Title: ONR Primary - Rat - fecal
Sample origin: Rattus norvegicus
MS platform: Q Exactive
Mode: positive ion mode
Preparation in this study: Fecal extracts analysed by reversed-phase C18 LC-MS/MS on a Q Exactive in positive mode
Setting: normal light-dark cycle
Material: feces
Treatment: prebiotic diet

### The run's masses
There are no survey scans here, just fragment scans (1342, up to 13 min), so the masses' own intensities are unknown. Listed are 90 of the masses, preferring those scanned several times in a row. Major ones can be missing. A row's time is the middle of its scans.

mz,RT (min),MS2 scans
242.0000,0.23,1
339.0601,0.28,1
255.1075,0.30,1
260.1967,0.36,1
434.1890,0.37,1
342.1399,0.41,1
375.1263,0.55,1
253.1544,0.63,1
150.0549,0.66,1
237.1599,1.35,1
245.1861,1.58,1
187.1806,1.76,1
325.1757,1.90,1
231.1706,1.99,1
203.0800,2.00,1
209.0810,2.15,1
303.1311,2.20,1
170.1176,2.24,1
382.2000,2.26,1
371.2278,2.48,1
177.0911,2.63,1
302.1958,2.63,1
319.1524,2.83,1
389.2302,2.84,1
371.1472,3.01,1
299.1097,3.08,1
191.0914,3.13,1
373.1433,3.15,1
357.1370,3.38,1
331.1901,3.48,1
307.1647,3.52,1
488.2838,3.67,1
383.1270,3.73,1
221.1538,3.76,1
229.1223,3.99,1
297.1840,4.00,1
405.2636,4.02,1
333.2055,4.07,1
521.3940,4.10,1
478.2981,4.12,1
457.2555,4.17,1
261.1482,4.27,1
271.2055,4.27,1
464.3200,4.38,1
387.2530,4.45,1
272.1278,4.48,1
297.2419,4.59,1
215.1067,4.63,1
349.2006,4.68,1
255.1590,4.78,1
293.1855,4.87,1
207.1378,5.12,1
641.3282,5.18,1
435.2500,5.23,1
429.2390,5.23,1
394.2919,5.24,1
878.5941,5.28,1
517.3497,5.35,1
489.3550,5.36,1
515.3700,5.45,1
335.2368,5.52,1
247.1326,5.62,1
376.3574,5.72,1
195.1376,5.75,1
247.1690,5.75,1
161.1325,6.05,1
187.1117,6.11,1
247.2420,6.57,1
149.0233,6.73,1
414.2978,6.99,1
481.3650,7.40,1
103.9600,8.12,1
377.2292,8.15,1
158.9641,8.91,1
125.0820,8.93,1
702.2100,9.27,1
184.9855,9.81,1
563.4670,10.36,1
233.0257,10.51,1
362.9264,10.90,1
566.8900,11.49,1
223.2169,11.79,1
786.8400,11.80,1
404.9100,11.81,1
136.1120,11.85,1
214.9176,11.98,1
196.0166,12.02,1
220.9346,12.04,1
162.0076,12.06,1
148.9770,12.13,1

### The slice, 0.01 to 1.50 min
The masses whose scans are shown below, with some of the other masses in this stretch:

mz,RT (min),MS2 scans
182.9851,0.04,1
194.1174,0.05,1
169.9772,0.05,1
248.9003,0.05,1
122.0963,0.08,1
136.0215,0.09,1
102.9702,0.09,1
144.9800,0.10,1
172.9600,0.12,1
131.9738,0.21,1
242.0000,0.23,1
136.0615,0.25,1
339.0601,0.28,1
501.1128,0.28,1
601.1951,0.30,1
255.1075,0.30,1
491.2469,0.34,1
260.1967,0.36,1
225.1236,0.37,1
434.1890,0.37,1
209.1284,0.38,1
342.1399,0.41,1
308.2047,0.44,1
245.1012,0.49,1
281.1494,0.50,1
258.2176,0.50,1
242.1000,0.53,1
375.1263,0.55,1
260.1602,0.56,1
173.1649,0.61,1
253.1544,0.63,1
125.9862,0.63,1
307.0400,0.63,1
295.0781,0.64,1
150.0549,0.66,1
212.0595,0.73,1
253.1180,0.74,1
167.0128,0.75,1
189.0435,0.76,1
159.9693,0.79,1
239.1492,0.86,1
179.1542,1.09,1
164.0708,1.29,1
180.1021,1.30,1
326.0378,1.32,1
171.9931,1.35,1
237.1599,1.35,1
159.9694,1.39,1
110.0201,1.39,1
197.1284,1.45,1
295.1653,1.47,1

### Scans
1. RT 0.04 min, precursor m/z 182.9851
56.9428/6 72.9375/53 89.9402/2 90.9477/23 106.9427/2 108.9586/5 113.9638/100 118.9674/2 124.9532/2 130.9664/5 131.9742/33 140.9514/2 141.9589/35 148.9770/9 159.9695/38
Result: Reads as inorganic or metal-containing ion. (p = 0.80)

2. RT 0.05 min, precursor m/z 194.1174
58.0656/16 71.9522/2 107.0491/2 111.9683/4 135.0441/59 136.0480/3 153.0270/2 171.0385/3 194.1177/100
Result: Tentatively (4-carboxyphenyl)methyl-trimethylazanium, C[N+](C)(C)Cc1ccc(C(=O)O)cc1 or a related isomer (C11H16NO2, [M]+). (p = 0.52).
Fragment ions:
  194.1177 C11H16NO2+ (precursor)
  135.0441 C8H7O2+ (loss of C3H9N)
  58.0656 C3H8N+ (loss of C8H8O2)
Chance of each structure for C11H16NO2 [M]+:
  0.48 (4-carboxyphenyl)methyl-trimethylazanium, C[N+](C)(C)Cc1ccc(C(=O)O)cc1
  0.06 (3-carboxyphenyl)methyl-trimethylazanium, C[N+](C)(C)Cc1cccc(C(=O)O)c1
  0.46 not listed

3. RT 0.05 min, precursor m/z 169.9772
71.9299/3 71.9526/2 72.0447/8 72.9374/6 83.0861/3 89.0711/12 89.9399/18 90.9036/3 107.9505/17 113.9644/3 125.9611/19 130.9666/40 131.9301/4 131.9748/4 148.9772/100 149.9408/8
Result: Reads as inorganic or metal-containing ion. (p = 0.80)

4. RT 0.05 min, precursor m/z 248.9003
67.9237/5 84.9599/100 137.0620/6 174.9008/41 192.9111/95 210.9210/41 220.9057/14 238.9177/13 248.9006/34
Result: Reads as inorganic or metal-containing ion. (p = 0.80)

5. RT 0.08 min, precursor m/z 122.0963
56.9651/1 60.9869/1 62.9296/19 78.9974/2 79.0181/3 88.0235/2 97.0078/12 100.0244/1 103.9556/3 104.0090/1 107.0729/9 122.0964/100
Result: Tentative composition C8H12N+.

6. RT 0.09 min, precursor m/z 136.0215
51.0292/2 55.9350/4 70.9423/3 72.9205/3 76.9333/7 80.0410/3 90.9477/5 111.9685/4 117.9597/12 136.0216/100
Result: Reads as inorganic or metal-containing ion. This scan alone may not settle the call. (p = 0.78)

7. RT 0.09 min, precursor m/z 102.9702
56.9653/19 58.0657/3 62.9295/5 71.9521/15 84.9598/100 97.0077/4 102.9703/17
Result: Reads as inorganic or metal-containing ion. (p = 0.80)

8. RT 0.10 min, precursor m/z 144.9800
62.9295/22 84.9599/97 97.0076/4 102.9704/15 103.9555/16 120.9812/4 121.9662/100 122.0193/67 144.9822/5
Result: Reads as inorganic or metal-containing ion. (p = 0.80)

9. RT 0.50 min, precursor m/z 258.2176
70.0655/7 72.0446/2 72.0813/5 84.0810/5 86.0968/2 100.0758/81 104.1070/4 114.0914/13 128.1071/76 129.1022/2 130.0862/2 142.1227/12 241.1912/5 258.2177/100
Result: Likely formula C13H27N3O2 ([M+H]+, ion C13H28N3O2+). (p = 0.86).
Fragment ions:
  258.2177 C13H28N3O2+ (precursor)
  241.1912 C13H25N2O2+ (loss of NH3)
  142.1227 C8H16NO+ (loss of C5H12N2O)
  128.1071 C7H14NO+ (loss of C6H14N2O)
  114.0914 C6H12NO+ (loss of C7H16N2O)
  104.1070 C5H14NO+ (loss of C8H14N2O)
  100.0758 C5H10NO+ (loss of C8H18N2O)
  84.0810 C5H10N+ (loss of C8H18N2O2)
  72.0813 C4H10N+ (loss of C9H18N2O2)
  70.0655 C4H8N+ (loss of C9H20N2O2)
Chance of each structure for C13H27N3O2 [M+H]+:
  0.12 CCCC(=O)NCCCCNCCCNC(C)=O (in silico)
  0.07 CCCC(=O)NCCCNCCCCNC(C)=O (in silico)
  0.81 not listed

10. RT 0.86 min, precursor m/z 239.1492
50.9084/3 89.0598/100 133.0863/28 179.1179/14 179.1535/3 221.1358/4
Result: Likely formula C10H22O6 ([M+H]+, ion C10H23O6+). (p = 0.90).
Fragment ions:
  133.0863 C6H13O3+ (loss of C4H10O3)
  89.0598 C4H9O2+ (loss of C6H14O4)

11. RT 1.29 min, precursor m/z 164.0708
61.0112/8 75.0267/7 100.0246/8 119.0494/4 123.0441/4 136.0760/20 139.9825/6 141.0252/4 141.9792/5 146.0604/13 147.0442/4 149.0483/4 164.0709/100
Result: Likely formula C9H9NO2 ([M+H]+, ion C9H10NO2+). (p = 0.78).
Fragment ions:
  164.0709 C9H10NO2+ (precursor)
  147.0442 C9H7O2+ (loss of NH3)
  146.0604 C9H8NO+ (loss of H2O)
  136.0760 C8H10NO+ (loss of CO)
  123.0441 C7H7O2+ (loss of C2H3N)
  119.0494 C8H7O+ (loss of CH3NO)
Chance of each structure for C9H9NO2 [M+H]+:
  0.05 O=CNC=Cc1ccc(O)cc1
  0.04 3-amino-3,5-dihydrochromen-2-one, NC1C=C2CC=CC=C2OC1=O
  0.03 2-methyl-3a,7a-dihydroisoindole-1,3-dione, CN1C(=O)C2C=CC=CC2C1=O
  0.88 not listed

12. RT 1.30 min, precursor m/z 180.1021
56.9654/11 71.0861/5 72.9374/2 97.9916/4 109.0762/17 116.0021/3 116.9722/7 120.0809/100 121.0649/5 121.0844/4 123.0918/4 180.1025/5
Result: [M+H]+ of C10H13NO2; best candidate, uncertain: Methyl l-phenylalaninate, COC(=O)C(N)Cc1ccccc1. (p = 0.61).
Fragment ions:
  180.1025 C10H14NO2+ (precursor)
  121.0649 C8H9O+ (loss of C2H5NO)
  120.0809 C8H10N+ (loss of C2H4O2)
  71.0861 C5H11+ (loss of C5H3NO2)
Chance of each structure for C10H13NO2 [M+H]+:
  0.61 Methyl l-phenylalaninate, COC(=O)C(N)Cc1ccccc1
  0.39 not listed

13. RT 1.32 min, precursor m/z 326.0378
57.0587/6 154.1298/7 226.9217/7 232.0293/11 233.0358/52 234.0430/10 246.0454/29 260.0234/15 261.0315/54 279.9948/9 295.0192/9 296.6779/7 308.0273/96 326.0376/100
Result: [M+H]+ of C11H11N5O3S2, probably Urothion, CSc1c(C(O)CO)sc2nc3nc(N)[nH]c(=O)c3nc12. (p = 0.76).
Fragment ions:
  326.0376 C11H12N5O3S2+ (precursor)
  308.0273 C11H10N5O2S2+ (loss of H2O)
  261.0315 C10H7N5O2S+•
  260.0234 C10H6N5O2S+
  246.0454 C10H8N5OS+ (loss of CH4O2S)
  232.0293 C9H6N5OS+ (loss of C2H6O2S)
Chance of each structure for C11H11N5O3S2 [M+H]+:
  0.76 Urothion, CSc1c(C(O)CO)sc2nc3nc(N)[nH]c(=O)c3nc12
  0.24 not listed

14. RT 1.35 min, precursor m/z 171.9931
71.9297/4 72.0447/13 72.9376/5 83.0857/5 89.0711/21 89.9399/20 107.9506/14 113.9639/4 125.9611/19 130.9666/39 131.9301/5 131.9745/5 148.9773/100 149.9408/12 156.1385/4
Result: Reads as inorganic or metal-containing ion. (p = 0.80)

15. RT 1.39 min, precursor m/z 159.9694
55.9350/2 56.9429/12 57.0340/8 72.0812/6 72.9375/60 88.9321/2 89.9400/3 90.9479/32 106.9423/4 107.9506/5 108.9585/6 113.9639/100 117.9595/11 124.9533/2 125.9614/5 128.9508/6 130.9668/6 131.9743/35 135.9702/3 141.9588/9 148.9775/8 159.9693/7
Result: Reads as inorganic or metal-containing ion. (p = 0.80)

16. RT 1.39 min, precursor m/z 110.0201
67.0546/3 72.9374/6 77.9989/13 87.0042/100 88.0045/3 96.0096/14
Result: Reads as inorganic or metal-containing ion. This scan alone may not settle the call. (p = 0.90)

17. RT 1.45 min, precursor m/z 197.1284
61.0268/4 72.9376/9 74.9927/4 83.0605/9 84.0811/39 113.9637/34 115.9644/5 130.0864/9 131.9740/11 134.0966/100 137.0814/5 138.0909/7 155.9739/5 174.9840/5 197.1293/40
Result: The ion is C10H17N2O2+. This scan alone may not settle the call. (p = 0.97).
Fragment ions:
  197.1293 C10H17N2O2+ (precursor)
  138.0909 C8H12NO+ (loss of C2H5NO)
  134.0966 C9H12N+ (loss of CH5NO2)
  130.0864 C6H12NO2+ (loss of C4H5N)
  84.0811 C5H10N+ (loss of C5H7NO2)
  83.0605 C4H7N2+ (loss of C6H10O2)

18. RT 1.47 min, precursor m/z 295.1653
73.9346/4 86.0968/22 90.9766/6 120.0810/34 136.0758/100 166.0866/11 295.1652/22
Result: Likely formula C15H22N2O4 ([M+H]+, ion C15H23N2O4+). (p = 0.98). Class: Carboxylic acids and derivatives.
Fragment ions:
  295.1652 C15H23N2O4+ (precursor)
  166.0866 C9H12NO2+ (loss of C6H11NO2)
  136.0758 C8H10NO+ (loss of C7H13NO3)
  120.0810 C8H10N+ (loss of C7H13NO4)
  86.0968 C5H12N+
Chance of each structure for C15H22N2O4 [M+H]+:
  0.14 H-Tyr-Ile-OH, CCC(C)C(NC(=O)C(N)Cc1ccc(O)cc1)C(=O)O
  0.13 H-Tyr-Leu-OH, CC(C)CC(NC(=O)C(N)Cc1ccc(O)cc1)C(=O)O
  0.73 not listed

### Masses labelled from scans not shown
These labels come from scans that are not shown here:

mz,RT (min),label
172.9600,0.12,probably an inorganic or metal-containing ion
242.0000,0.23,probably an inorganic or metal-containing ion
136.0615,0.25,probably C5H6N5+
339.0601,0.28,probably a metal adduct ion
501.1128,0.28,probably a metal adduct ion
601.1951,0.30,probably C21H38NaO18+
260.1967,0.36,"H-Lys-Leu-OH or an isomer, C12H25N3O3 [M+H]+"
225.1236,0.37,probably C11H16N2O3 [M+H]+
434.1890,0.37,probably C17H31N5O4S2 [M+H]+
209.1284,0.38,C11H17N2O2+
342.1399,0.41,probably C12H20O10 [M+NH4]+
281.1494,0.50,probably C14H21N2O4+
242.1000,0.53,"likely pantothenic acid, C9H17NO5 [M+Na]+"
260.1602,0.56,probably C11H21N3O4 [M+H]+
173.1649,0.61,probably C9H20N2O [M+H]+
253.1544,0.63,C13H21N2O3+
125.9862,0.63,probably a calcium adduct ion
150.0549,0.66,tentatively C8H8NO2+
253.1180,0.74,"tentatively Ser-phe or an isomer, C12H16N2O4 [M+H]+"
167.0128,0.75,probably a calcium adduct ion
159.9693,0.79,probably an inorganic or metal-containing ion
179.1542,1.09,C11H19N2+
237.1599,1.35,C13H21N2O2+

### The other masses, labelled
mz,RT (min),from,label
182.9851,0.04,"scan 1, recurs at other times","probably an inorganic or metal-containing ion (perhaps background, or a peak's tail)"
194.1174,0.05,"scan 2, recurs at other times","tentatively (4-carboxyphenyl)methyl-trimethylazanium or an isomer, C11H16NO2 [M]+, usually a lab contaminant (perhaps background, or a peak's tail)"
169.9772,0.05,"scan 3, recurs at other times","probably an inorganic or metal-containing ion (perhaps background, or a peak's tail)"
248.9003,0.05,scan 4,probably an inorganic or metal-containing ion
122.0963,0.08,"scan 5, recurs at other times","tentatively C8H12N+ (perhaps background, or a peak's tail)"
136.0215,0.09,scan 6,probably an inorganic or metal-containing ion
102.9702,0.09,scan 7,probably an inorganic or metal-containing ion
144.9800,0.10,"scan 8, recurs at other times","probably an inorganic or metal-containing ion (perhaps background, or a peak's tail)"
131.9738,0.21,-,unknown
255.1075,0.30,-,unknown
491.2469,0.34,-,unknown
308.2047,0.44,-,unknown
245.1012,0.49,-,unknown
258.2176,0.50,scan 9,probably C13H27N3O2 [M+H]+
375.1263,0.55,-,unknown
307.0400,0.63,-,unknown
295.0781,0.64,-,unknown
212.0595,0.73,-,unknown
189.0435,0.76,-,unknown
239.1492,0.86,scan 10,probably C10H22O6 [M+H]+
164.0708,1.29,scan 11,probably C9H9NO2 [M+H]+
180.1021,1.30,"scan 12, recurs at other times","tentatively Methyl l-phenylalaninate, C10H13NO2 [M+H]+ (perhaps background, or a peak's tail)"
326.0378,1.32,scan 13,"likely Urothion, C11H11N5O3S2 [M+H]+"
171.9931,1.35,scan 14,probably an inorganic or metal-containing ion
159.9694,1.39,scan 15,probably an inorganic or metal-containing ion
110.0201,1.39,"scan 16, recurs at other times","probably an inorganic or metal-containing ion (perhaps background, or a peak's tail)"
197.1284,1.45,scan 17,probably C10H17N2O2+
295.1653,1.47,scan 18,probably C15H22N2O4 [M+H]+